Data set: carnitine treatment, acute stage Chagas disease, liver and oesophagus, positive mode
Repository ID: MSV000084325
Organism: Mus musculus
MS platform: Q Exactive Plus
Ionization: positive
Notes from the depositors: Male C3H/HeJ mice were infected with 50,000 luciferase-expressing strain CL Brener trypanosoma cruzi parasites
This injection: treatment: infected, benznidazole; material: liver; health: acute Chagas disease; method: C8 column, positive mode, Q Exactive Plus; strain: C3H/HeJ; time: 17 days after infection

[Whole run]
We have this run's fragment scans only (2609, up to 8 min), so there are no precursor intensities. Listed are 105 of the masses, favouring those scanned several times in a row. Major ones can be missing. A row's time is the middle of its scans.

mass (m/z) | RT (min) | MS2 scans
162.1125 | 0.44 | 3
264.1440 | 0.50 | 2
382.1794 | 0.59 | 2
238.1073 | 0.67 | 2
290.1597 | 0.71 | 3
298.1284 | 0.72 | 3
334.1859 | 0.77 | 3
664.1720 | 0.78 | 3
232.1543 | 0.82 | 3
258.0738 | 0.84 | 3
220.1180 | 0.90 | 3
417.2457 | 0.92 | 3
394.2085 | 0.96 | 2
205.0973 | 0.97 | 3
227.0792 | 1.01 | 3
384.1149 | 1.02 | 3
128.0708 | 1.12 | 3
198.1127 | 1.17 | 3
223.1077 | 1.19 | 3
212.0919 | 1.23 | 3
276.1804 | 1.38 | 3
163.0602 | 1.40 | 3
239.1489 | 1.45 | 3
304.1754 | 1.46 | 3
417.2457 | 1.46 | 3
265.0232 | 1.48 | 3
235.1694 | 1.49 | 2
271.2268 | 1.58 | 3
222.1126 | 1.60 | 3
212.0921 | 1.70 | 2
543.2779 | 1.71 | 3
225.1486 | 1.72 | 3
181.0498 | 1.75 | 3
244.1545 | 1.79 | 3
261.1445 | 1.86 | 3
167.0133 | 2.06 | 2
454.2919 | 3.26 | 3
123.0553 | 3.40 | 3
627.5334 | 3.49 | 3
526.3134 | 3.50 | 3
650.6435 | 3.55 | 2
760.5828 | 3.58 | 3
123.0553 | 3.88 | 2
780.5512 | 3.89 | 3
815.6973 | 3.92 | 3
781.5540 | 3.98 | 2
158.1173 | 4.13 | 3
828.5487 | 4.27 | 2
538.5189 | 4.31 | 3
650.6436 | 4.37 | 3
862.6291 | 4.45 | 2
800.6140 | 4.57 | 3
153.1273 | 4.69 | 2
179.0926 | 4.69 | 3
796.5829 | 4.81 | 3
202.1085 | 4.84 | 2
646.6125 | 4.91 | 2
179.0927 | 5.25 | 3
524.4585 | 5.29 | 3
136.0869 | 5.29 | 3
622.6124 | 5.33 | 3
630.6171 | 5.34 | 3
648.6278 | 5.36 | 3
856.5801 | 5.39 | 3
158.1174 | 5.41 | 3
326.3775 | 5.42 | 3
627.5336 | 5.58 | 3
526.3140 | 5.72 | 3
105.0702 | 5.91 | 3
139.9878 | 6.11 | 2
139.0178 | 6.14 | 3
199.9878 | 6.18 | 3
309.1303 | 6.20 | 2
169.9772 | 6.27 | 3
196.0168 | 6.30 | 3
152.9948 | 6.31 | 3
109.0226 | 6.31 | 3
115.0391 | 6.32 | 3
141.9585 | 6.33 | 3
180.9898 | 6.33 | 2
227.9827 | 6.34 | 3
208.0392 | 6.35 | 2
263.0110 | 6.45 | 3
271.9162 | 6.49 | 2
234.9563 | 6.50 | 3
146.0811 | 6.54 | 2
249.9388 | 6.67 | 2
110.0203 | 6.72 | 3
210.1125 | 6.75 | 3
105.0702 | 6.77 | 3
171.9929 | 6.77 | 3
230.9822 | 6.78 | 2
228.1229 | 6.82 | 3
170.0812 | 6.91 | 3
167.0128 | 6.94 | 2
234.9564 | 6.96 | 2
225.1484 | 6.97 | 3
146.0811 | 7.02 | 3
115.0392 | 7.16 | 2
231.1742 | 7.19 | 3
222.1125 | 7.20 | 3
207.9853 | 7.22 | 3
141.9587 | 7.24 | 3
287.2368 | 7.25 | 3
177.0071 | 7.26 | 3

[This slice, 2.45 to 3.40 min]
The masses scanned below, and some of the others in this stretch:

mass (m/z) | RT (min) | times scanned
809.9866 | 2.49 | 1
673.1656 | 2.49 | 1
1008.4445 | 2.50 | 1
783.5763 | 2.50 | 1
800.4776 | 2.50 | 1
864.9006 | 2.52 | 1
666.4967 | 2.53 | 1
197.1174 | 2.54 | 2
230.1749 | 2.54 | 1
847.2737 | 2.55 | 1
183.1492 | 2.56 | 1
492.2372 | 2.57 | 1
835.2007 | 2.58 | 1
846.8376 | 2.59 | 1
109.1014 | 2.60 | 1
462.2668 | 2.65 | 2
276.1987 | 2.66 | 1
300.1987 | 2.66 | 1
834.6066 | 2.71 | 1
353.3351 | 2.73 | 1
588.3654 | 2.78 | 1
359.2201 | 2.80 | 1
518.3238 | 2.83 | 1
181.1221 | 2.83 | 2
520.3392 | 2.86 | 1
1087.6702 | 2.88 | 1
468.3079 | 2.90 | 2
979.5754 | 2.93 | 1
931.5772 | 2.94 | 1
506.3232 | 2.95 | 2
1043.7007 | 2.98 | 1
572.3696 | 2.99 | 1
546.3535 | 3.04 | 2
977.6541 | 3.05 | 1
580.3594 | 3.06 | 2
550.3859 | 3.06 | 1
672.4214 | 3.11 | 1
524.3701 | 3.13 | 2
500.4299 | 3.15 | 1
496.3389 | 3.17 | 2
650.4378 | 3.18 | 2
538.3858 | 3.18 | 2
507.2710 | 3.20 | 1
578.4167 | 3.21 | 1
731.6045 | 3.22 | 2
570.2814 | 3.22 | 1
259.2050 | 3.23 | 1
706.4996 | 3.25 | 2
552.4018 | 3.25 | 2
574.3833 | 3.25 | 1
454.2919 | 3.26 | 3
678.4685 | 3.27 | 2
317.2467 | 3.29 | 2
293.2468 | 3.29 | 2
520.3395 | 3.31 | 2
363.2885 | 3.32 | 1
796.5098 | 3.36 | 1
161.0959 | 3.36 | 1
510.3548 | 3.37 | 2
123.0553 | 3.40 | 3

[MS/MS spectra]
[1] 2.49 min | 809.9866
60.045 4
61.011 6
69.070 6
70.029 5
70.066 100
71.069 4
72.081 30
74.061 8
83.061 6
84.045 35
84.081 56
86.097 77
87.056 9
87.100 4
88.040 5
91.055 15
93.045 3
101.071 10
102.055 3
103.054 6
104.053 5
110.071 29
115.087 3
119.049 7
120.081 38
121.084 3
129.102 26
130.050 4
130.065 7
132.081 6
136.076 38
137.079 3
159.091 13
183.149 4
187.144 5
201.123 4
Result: Small ions: 159.091 C10H11N2+, 132.081 C9H10N+, 130.065 C9H8N+, 120.081 C8H10N+, 110.071 C5H8N3+, 103.054 C8H7+, 101.071 C4H9N2O+, 91.055 C7H7+, 88.040 C3H6NO2+, 87.056 C3H7N2O+, 86.097 C5H12N+, 84.081 C5H10N+, 84.045 C4H6NO+, 83.061 C4H7N2+, 74.061 C3H8NO+, 72.081 C4H10N+, 70.066 C4H8N+, 69.070 C5H9+. Often a marker: 120.081 (phenylalanine immonium), 110.071 (histidine immonium), 91.055 (benzyl or tropylium); isomers are possible.

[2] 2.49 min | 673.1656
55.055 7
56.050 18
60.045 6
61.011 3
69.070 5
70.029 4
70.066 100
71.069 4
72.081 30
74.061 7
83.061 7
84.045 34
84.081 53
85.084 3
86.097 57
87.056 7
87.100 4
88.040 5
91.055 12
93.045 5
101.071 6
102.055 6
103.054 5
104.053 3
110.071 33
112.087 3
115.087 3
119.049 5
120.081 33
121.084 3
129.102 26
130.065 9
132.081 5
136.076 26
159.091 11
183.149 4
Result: Small ions: 159.091 C10H11N2+, 130.065 C9H8N+, 120.081 C8H10N+, 110.071 C5H8N3+, 103.054 C8H7+, 102.055 C4H8NO2+, 101.071 C4H9N2O+, 91.055 C7H7+, 87.056 C3H7N2O+, 86.097 C5H12N+, 84.081 C5H10N+, 84.045 C4H6NO+, 83.061 C4H7N2+, 74.061 C3H8NO+, 72.081 C4H10N+, 70.066 C4H8N+, 60.045 C2H6NO+, 56.050 C3H6N+, 55.055 C4H7+. Often a marker: 120.081 (phenylalanine immonium), 110.071 (histidine immonium), 86.097 (leucine or isoleucine immonium); isomers are possible. Candidate ion formulas, none certain: C34H29N2O13+ 0.12.

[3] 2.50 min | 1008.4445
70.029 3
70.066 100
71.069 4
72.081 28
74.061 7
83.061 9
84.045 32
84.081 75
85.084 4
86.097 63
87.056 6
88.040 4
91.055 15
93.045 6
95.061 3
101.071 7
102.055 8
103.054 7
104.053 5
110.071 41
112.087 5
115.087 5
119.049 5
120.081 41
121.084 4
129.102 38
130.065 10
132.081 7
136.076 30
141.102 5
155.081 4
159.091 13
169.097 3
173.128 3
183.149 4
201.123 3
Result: Small ions: 159.091 C10H11N2+, 132.081 C9H10N+, 130.065 C9H8N+, 120.081 C8H10N+, 115.087 C5H11N2O+, 112.087 C5H10N3+, 110.071 C5H8N3+, 103.054 C8H7+, 102.055 C4H8NO2+, 101.071 C4H9N2O+, 93.045 C5H5N2+, 91.055 C7H7+, 87.056 C3H7N2O+, 86.097 C5H12N+, 84.081 C5H10N+, 84.045 C4H6NO+, 83.061 C4H7N2+, 74.061 C3H8NO+, 72.081 C4H10N+, 70.066 C4H8N+. Often a marker: 120.081 (phenylalanine immonium), 110.071 (histidine immonium), 86.097 (leucine or isoleucine immonium); isomers are possible.

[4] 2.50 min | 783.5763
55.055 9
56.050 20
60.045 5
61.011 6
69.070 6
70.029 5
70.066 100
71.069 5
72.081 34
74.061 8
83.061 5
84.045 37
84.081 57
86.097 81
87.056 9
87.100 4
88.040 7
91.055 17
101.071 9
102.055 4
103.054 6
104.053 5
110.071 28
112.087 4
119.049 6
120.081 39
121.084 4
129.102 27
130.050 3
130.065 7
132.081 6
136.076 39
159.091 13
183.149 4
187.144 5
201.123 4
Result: Small ions: 159.091 C10H11N2+, 132.081 C9H10N+, 130.065 C9H8N+, 120.081 C8H10N+, 110.071 C5H8N3+, 103.054 C8H7+, 101.071 C4H9N2O+, 91.055 C7H7+, 88.040 C3H6NO2+, 87.056 C3H7N2O+, 86.097 C5H12N+, 84.081 C5H10N+, 84.045 C4H6NO+, 83.061 C4H7N2+, 74.061 C3H8NO+, 72.081 C4H10N+, 70.066 C4H8N+, 69.070 C5H9+, 60.045 C2H6NO+, 56.050 C3H6N+, 55.055 C4H7+. Often a marker: 120.081 (phenylalanine immonium), 110.071 (histidine immonium), 91.055 (benzyl or tropylium); isomers are possible.

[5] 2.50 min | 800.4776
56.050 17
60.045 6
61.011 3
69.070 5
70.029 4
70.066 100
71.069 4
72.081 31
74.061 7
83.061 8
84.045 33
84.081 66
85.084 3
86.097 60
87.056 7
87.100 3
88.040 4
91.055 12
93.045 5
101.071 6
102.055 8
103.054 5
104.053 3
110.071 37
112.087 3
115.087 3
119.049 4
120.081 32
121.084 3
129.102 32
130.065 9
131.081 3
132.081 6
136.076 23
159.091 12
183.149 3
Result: Small ions: 159.091 C10H11N2+, 132.081 C9H10N+, 130.065 C9H8N+, 120.081 C8H10N+, 110.071 C5H8N3+, 102.055 C4H8NO2+, 101.071 C4H9N2O+, 91.055 C7H7+, 87.056 C3H7N2O+, 86.097 C5H12N+, 84.081 C5H10N+, 84.045 C4H6NO+, 83.061 C4H7N2+, 74.061 C3H8NO+, 72.081 C4H10N+, 70.066 C4H8N+, 60.045 C2H6NO+, 56.050 C3H6N+. Often a marker: 120.081 (phenylalanine immonium), 110.071 (histidine immonium), 86.097 (leucine or isoleucine immonium); isomers are possible.

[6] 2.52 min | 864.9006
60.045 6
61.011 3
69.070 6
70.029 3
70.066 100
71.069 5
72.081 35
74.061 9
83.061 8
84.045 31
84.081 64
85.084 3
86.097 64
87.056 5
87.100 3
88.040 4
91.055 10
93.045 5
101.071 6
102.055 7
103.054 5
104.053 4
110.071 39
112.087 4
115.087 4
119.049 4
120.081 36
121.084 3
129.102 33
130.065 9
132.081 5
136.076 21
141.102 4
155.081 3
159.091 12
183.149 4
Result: Small ions: 159.091 C10H11N2+, 132.081 C9H10N+, 130.065 C9H8N+, 120.081 C8H10N+, 110.071 C5H8N3+, 103.054 C8H7+, 102.055 C4H8NO2+, 101.071 C4H9N2O+, 93.045 C5H5N2+, 91.055 C7H7+, 87.056 C3H7N2O+, 86.097 C5H12N+, 84.081 C5H10N+, 84.045 C4H6NO+, 83.061 C4H7N2+, 74.061 C3H8NO+, 72.081 C4H10N+, 70.066 C4H8N+, 69.070 C5H9+, 60.045 C2H6NO+. Often a marker: 120.081 (phenylalanine immonium), 110.071 (histidine immonium), 86.097 (leucine or isoleucine immonium); isomers are possible.

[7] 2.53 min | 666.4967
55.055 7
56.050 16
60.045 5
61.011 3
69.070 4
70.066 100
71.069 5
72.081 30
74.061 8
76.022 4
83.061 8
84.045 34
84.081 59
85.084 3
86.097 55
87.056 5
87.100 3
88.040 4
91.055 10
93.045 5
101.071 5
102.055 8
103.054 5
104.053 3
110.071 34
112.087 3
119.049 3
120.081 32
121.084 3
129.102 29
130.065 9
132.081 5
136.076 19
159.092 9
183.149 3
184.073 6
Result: Small ions: 159.092 C10H11N2+, 132.081 C9H10N+, 130.065 C9H8N+, 120.081 C8H10N+, 110.071 C5H8N3+, 103.054 C8H7+, 102.055 C4H8NO2+, 101.071 C4H9N2O+, 91.055 C7H7+, 86.097 C5H12N+, 84.081 C5H10N+, 84.045 C4H6NO+, 83.061 C4H7N2+, 74.061 C3H8NO+, 72.081 C4H10N+, 70.066 C4H8N+, 60.045 C2H6NO+, 56.050 C3H6N+, 55.055 C4H7+. Often a marker: 120.081 (phenylalanine immonium), 110.071 (histidine immonium), 84.081 (lysine or pipecolate immonium); isomers are possible.

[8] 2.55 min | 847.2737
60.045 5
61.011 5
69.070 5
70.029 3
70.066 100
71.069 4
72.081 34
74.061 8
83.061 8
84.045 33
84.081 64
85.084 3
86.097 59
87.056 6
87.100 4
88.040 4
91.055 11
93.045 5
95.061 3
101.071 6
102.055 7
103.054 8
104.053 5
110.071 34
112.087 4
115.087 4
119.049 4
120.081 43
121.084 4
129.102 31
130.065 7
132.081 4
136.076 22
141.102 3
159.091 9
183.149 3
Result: Small ions: 159.091 C10H11N2+, 130.065 C9H8N+, 120.081 C8H10N+, 110.071 C5H8N3+, 103.054 C8H7+, 102.055 C4H8NO2+, 101.071 C4H9N2O+, 91.055 C7H7+, 87.056 C3H7N2O+, 86.097 C5H12N+, 84.081 C5H10N+, 84.045 C4H6NO+, 83.061 C4H7N2+, 74.061 C3H8NO+, 72.081 C4H10N+, 70.066 C4H8N+, 69.070 C5H9+. Often a marker: 120.081 (phenylalanine immonium), 110.071 (histidine immonium), 86.097 (leucine or isoleucine immonium); isomers are possible.

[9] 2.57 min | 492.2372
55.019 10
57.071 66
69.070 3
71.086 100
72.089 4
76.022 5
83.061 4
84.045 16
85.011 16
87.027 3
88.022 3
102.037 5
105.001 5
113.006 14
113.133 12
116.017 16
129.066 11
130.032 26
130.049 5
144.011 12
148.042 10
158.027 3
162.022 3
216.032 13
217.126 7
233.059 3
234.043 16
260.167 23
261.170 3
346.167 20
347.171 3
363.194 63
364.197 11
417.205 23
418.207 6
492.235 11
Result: Ion C21H38N3O8S+, likely [M+H]+ of C21H37N3O8S; structure open. Class: Carboxylic acids and derivatives.
Candidates for C21H37N3O8S [M+H]+, with the chance of each: CCCCC(CC)COC(=O)CCSCC(NC(=O)CCC(N)C(=O)O)C(=O)NCC(=O)O (in silico), p=0.13; CCCCCCCCOC(=O)CCSCC(NC(=O)CCC(N)C(=O)O)C(=O)NCC(=O)O (in silico), p=0.04; none of these, p=0.83
Assigned peaks: 492.235 C21H38N3O8S+ precursor; 417.205 C19H33N2O6S+ (C2H5NO2 lost); 363.194 C16H31N2O5S+; 260.167 C13H26NO2S+; 217.126 C11H21O2S+; 148.042 C5H10NO2S+; 144.011 C5H6NO2S+; 130.032 C5H8NOS+; 129.066 C5H9N2O2+; 116.017 C4H6NOS+; 113.133 C8H17+; 113.006 C5H5OS+; 105.001 C3H5O2S+; 102.037 C4H8NS+; 85.011 C4H5S+; 84.045 C4H6NO+; 83.061 C4H7N2+; 76.022 C2H6NS+; 71.086 C5H11+; 57.071 C4H9+; 55.019 C3H3O+

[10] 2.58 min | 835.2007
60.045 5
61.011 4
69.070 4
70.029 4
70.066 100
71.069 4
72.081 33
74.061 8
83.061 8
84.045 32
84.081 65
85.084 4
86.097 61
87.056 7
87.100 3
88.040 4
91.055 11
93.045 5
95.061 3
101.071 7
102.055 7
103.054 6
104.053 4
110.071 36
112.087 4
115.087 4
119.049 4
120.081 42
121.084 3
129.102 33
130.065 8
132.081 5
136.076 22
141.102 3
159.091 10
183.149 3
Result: Small ions: 159.091 C10H11N2+, 130.065 C9H8N+, 120.081 C8H10N+, 110.071 C5H8N3+, 103.054 C8H7+, 102.055 C4H8NO2+, 101.071 C4H9N2O+, 91.055 C7H7+, 87.056 C3H7N2O+, 86.097 C5H12N+, 84.081 C5H10N+, 84.045 C4H6NO+, 83.061 C4H7N2+, 74.061 C3H8NO+, 72.081 C4H10N+, 70.066 C4H8N+, 60.045 C2H6NO+. Often a marker: 120.081 (phenylalanine immonium), 110.071 (histidine immonium), 86.097 (leucine or isoleucine immonium); isomers are possible.

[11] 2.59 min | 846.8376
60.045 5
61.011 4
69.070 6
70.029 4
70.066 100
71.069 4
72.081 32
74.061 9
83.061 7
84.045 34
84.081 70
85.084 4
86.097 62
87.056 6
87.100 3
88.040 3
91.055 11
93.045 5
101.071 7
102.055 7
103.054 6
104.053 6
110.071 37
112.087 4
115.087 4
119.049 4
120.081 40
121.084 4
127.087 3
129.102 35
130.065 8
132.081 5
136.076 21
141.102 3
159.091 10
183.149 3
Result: Small ions: 159.091 C10H11N2+, 130.065 C9H8N+, 120.081 C8H10N+, 110.071 C5H8N3+, 103.054 C8H7+, 102.055 C4H8NO2+, 101.071 C4H9N2O+, 91.055 C7H7+, 87.056 C3H7N2O+, 86.097 C5H12N+, 84.081 C5H10N+, 84.045 C4H6NO+, 83.061 C4H7N2+, 74.061 C3H8NO+, 72.081 C4H10N+, 70.066 C4H8N+, 69.070 C5H9+, 60.045 C2H6NO+. Often a marker: 120.081 (phenylalanine immonium), 110.071 (histidine immonium), 86.097 (leucine or isoleucine immonium); isomers are possible.

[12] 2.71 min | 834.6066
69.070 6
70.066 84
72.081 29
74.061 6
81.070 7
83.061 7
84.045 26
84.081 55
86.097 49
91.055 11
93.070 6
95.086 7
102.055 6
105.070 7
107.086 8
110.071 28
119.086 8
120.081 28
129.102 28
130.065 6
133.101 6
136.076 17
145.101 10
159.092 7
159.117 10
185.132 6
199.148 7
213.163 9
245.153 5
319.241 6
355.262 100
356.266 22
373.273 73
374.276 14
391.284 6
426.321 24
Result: Ion formula C48H84NO10+; adduct and structure open. This ion alone may not settle the call.
Assigned peaks: 426.321 C24H44NO5+; 391.284 C24H39O4+; 373.273 C24H37O3+; 355.262 C24H35O2+; 319.241 C24H31+; 245.153 C16H21O2+; 213.163 C16H21+; 199.148 C15H19+; 185.132 C14H17+; 159.117 C12H15+; 145.101 C11H13+; 136.076 C8H10NO+; 133.101 C10H13+; 130.065 C9H8N+; 120.081 C8H10N+; 119.086 C9H11+; 107.086 C8H11+; 105.070 C8H9+; 102.055 C4H8NO2+; 95.086 C7H11+; 93.070 C7H9+; 91.055 C7H7+; 86.097 C5H12N+; 84.081 C5H10N+; 84.045 C4H6NO+; 81.070 C6H9+; 74.061 C3H8NO+; 72.081 C4H10N+; 70.066 C4H8N+; 69.070 C5H9+

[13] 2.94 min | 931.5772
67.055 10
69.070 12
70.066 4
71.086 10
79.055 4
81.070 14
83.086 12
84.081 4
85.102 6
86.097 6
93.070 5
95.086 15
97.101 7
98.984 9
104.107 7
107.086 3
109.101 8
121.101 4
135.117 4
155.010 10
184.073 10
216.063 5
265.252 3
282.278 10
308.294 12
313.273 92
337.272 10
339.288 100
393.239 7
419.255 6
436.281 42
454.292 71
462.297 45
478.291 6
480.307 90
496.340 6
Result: A weak lead: LPE 17:1, C22H44NO7P, [2M+H]+. This ion alone may not settle the call.
Assigned peaks: 496.340 C24H51NO7P+; 462.297 C23H45NO6P+; 436.281 C21H43NO6P+; 339.288 C21H39O3+; 313.273 C19H37O3+; 308.294 C20H38NO+; 282.278 C18H36NO+; 216.063 C5H15NO6P+; 184.073 C5H15NO4P+; 121.101 C9H13+; 109.101 C8H13+; 104.107 C5H14NO+; 98.984 H4O4P+; 97.101 C7H13+; 95.086 C7H11+; 93.070 C7H9+; 86.097 C5H12N+; 85.102 C6H13+; 83.086 C6H11+; 81.070 C6H9+; 71.086 C5H11+; 70.066 C4H8N+; 69.070 C5H9+; 67.055 C5H7+

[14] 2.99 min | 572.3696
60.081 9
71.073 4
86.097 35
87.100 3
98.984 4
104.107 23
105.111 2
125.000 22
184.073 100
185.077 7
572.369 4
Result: Ion formula C28H56NNaO7P+; adduct and structure open. Class: Glycerophospholipids. This ion alone may not settle the call.
Assigned peaks: 572.369 C28H56NNaO7P+ precursor; 104.107 C5H14NO+; 86.097 C5H12N+; 60.081 C3H10N+

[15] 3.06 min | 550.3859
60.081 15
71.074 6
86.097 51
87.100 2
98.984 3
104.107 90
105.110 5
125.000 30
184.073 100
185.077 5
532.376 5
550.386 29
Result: Lipid: LPC 20:1 (C28H56NO7P, [M+H]+). Double-bond position and branching are not determined.
Assigned peaks: 550.386 C28H57NO7P+ precursor; 532.376 C28H55NO6P+ (H2O lost); 184.073 C5H15NO4P+; 125.000 C2H6O4P+; 104.107 C5H14NO+; 86.097 C5H12N+; 60.081 C3H10N+

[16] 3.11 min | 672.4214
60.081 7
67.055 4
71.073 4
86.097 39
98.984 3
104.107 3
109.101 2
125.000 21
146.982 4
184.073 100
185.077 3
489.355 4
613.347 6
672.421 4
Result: Ion formula C33H64NNaO9P+; adduct and structure open. This ion alone may not settle the call.
Assigned peaks: 672.421 C33H64NNaO9P+ precursor; 613.347 C30H55NaO9P+ (C3H9N lost); 489.355 C28H50NaO5+; 146.982 C2H5NaO4P+; 86.097 C5H12N+; 60.081 C3H10N+

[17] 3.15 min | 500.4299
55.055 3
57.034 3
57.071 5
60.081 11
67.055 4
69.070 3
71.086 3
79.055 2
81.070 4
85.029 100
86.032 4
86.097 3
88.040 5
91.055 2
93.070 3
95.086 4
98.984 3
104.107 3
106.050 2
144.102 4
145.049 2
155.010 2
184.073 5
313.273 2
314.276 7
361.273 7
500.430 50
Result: CAR 22:0;O, C29H57NO5, [M+H]+; acylcarnitine by its class-specific fragments.
Assigned peaks: 500.430 C29H58NO5+ precursor; 88.040 C3H6NO2+; 85.029 C4H5O2+; 60.081 C3H10N+; 57.071 C4H9+

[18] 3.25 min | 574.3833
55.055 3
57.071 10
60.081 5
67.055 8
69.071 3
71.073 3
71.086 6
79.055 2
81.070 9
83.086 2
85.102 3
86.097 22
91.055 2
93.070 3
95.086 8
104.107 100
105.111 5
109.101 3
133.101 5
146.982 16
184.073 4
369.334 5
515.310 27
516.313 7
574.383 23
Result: Ion C28H58NNaO7P+, likely [M+Na]+ of C28H58NO7P; structure open. Class: Glycerophospholipids.
Assigned peaks: 574.383 C28H58NNaO7P+ precursor; 515.310 C25H49NaO7P+ (C3H9N lost); 146.982 C2H5NaO4P+; 133.101 C10H13+; 104.107 C5H14NO+; 95.086 C7H11+; 86.097 C5H12N+; 81.070 C6H9+; 71.086 C5H11+; 67.055 C5H7+; 60.081 C3H10N+; 57.071 C4H9+

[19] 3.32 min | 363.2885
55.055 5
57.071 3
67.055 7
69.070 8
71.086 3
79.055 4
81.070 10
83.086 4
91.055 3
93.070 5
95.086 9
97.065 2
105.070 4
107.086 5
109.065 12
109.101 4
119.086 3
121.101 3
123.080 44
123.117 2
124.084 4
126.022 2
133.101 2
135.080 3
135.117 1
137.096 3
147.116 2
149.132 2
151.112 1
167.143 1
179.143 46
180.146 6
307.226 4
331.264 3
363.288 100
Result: Ion formula C23H39O3+; adduct and structure open. Class: Fatty Acyls.
Assigned peaks: 363.288 C23H39O3+ precursor; 331.264 C22H35O2+ (CH4O lost); 307.226 C19H31O3+ (C4H8 lost); 179.143 C12H19O+; 147.116 C11H15+; 137.096 C9H13O+; 135.080 C9H11O+; 133.101 C10H13+; 123.080 C8H11O+; 121.101 C9H13+; 119.086 C9H11+; 109.101 C8H13+; 109.065 C7H9O+; 107.086 C8H11+; 105.070 C8H9+; 97.065 C6H9O+; 95.086 C7H11+; 93.070 C7H9+; 91.055 C7H7+; 83.086 C6H11+; 81.070 C6H9+; 79.055 C6H7+; 71.086 C5H11+; 69.070 C5H9+; 67.055 C5H7+; 57.071 C4H9+; 55.055 C4H7+

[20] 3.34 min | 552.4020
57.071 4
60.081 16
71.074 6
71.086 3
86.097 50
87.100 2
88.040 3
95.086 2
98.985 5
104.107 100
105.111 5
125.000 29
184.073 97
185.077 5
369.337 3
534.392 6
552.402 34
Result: Elutes with scan 18, and the two masses fit one molecule, C28H58NO7P, as [M+Na]+ there and [M+H]+ here. Fragments are those of a lysophosphatidylcholine. Mass fits LPC 20:0, C28H58NO7P, as [M+H]+. The spectrum gives chain length, not branching or attachment site.
Assigned peaks: 552.402 C28H59NO7P+ precursor; 534.392 C28H57NO6P+ (H2O lost); 184.073 C5H15NO4P+; 125.000 C2H6O4P+; 104.107 C5H14NO+; 98.985 H4O4P+; 86.097 C5H12N+; 60.081 C3H10N+; 57.071 C4H9+

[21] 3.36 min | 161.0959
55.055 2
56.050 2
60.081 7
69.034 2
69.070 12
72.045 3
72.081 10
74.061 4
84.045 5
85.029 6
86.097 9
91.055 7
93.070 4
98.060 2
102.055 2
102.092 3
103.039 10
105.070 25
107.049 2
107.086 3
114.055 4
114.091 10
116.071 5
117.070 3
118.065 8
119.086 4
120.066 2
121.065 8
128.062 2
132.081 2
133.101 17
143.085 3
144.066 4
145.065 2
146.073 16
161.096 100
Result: Losses from the precursor: H2O to 143.085, CO to 133.101, C2H2O to 119.086. Small ions: 143.085 C11H11+, 133.101 C10H13+, 132.081 C9H10N+, 119.086 C9H11+, 118.065 C8H8N+, 117.070 C9H9+, 107.086 C8H11+, 107.049 C7H7O+, 105.070 C8H9+, 93.070 C7H9+, 91.055 C7H7+, 86.097 C5H12N+, 69.070 C5H9+, 69.034 C4H5O+, 55.055 C4H7+. Often a marker: 91.055 (benzyl or tropylium), 86.097 (leucine or isoleucine immonium); isomers are possible.

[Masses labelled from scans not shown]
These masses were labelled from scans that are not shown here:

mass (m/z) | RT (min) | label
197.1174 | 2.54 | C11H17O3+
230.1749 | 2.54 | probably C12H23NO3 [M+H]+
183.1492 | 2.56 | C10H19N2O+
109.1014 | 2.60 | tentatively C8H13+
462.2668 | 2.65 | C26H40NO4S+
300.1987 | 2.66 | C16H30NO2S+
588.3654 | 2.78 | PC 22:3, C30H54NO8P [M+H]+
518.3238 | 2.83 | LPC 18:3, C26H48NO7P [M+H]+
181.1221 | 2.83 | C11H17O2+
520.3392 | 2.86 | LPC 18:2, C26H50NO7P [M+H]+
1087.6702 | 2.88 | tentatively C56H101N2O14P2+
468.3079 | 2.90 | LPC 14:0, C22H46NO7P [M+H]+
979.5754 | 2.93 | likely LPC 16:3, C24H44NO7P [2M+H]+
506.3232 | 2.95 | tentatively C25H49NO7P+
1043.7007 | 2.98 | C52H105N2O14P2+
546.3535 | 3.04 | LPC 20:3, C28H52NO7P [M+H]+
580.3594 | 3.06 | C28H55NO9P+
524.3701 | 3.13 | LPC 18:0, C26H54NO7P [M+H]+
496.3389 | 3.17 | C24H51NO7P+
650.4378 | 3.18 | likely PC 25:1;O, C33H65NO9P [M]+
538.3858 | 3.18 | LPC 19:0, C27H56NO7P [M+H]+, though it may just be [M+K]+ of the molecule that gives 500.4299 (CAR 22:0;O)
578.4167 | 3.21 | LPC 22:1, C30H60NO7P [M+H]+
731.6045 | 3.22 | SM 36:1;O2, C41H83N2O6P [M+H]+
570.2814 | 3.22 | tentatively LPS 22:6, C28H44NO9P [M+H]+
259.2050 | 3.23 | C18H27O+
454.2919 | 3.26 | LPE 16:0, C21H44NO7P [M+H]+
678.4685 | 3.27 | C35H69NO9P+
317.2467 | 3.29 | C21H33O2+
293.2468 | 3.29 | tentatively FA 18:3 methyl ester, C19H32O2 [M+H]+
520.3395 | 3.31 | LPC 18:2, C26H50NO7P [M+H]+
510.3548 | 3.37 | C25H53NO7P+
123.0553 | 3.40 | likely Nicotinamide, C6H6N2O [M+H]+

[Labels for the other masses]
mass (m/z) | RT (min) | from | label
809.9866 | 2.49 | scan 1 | no label
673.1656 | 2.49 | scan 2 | no label
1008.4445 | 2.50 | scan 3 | no label
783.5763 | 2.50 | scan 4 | no label
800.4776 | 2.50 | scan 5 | no label
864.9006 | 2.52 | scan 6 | no label
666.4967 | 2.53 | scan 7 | no label
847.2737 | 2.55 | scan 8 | no label
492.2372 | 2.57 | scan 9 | probably C21H37N3O8S [M+H]+
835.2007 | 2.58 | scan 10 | no label
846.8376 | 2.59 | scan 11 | no label
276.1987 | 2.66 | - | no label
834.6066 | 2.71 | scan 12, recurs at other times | probably C48H84NO10+ (perhaps background, or a peak's tail)
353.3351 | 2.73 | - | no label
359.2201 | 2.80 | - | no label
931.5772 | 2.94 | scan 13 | tentatively LPE 17:1, C22H44NO7P [2M+H]+
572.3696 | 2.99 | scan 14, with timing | probably [M+Na]+ of the molecule that gives 550.3859 (LPC 20:1)
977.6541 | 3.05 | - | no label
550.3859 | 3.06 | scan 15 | LPC 20:1, C28H56NO7P [M+H]+
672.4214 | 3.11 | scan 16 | probably C33H64NNaO9P+
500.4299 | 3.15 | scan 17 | CAR 22:0;O, C29H57NO5 [M+H]+
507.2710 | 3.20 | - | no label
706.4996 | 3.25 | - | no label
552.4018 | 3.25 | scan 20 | LPC 20:0, C28H58NO7P [M+H]+
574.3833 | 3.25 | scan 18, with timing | probably [M+Na]+ of the molecule that gives 552.4018 (LPC 20:0)
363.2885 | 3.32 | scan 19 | C23H39O3+
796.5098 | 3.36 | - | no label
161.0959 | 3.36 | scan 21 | no label

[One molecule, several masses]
- At 3.06 min, 2 masses probably come from one molecule, LPC 20:1 (C28H56NO7P): 550.3859 [M+H]+ and 572.3696 [M+Na]+.
- At 3.25 min, 2 masses probably come from one molecule, LPC 20:0 (C28H58NO7P): 552.4018 [M+H]+ and 574.3833 [M+Na]+.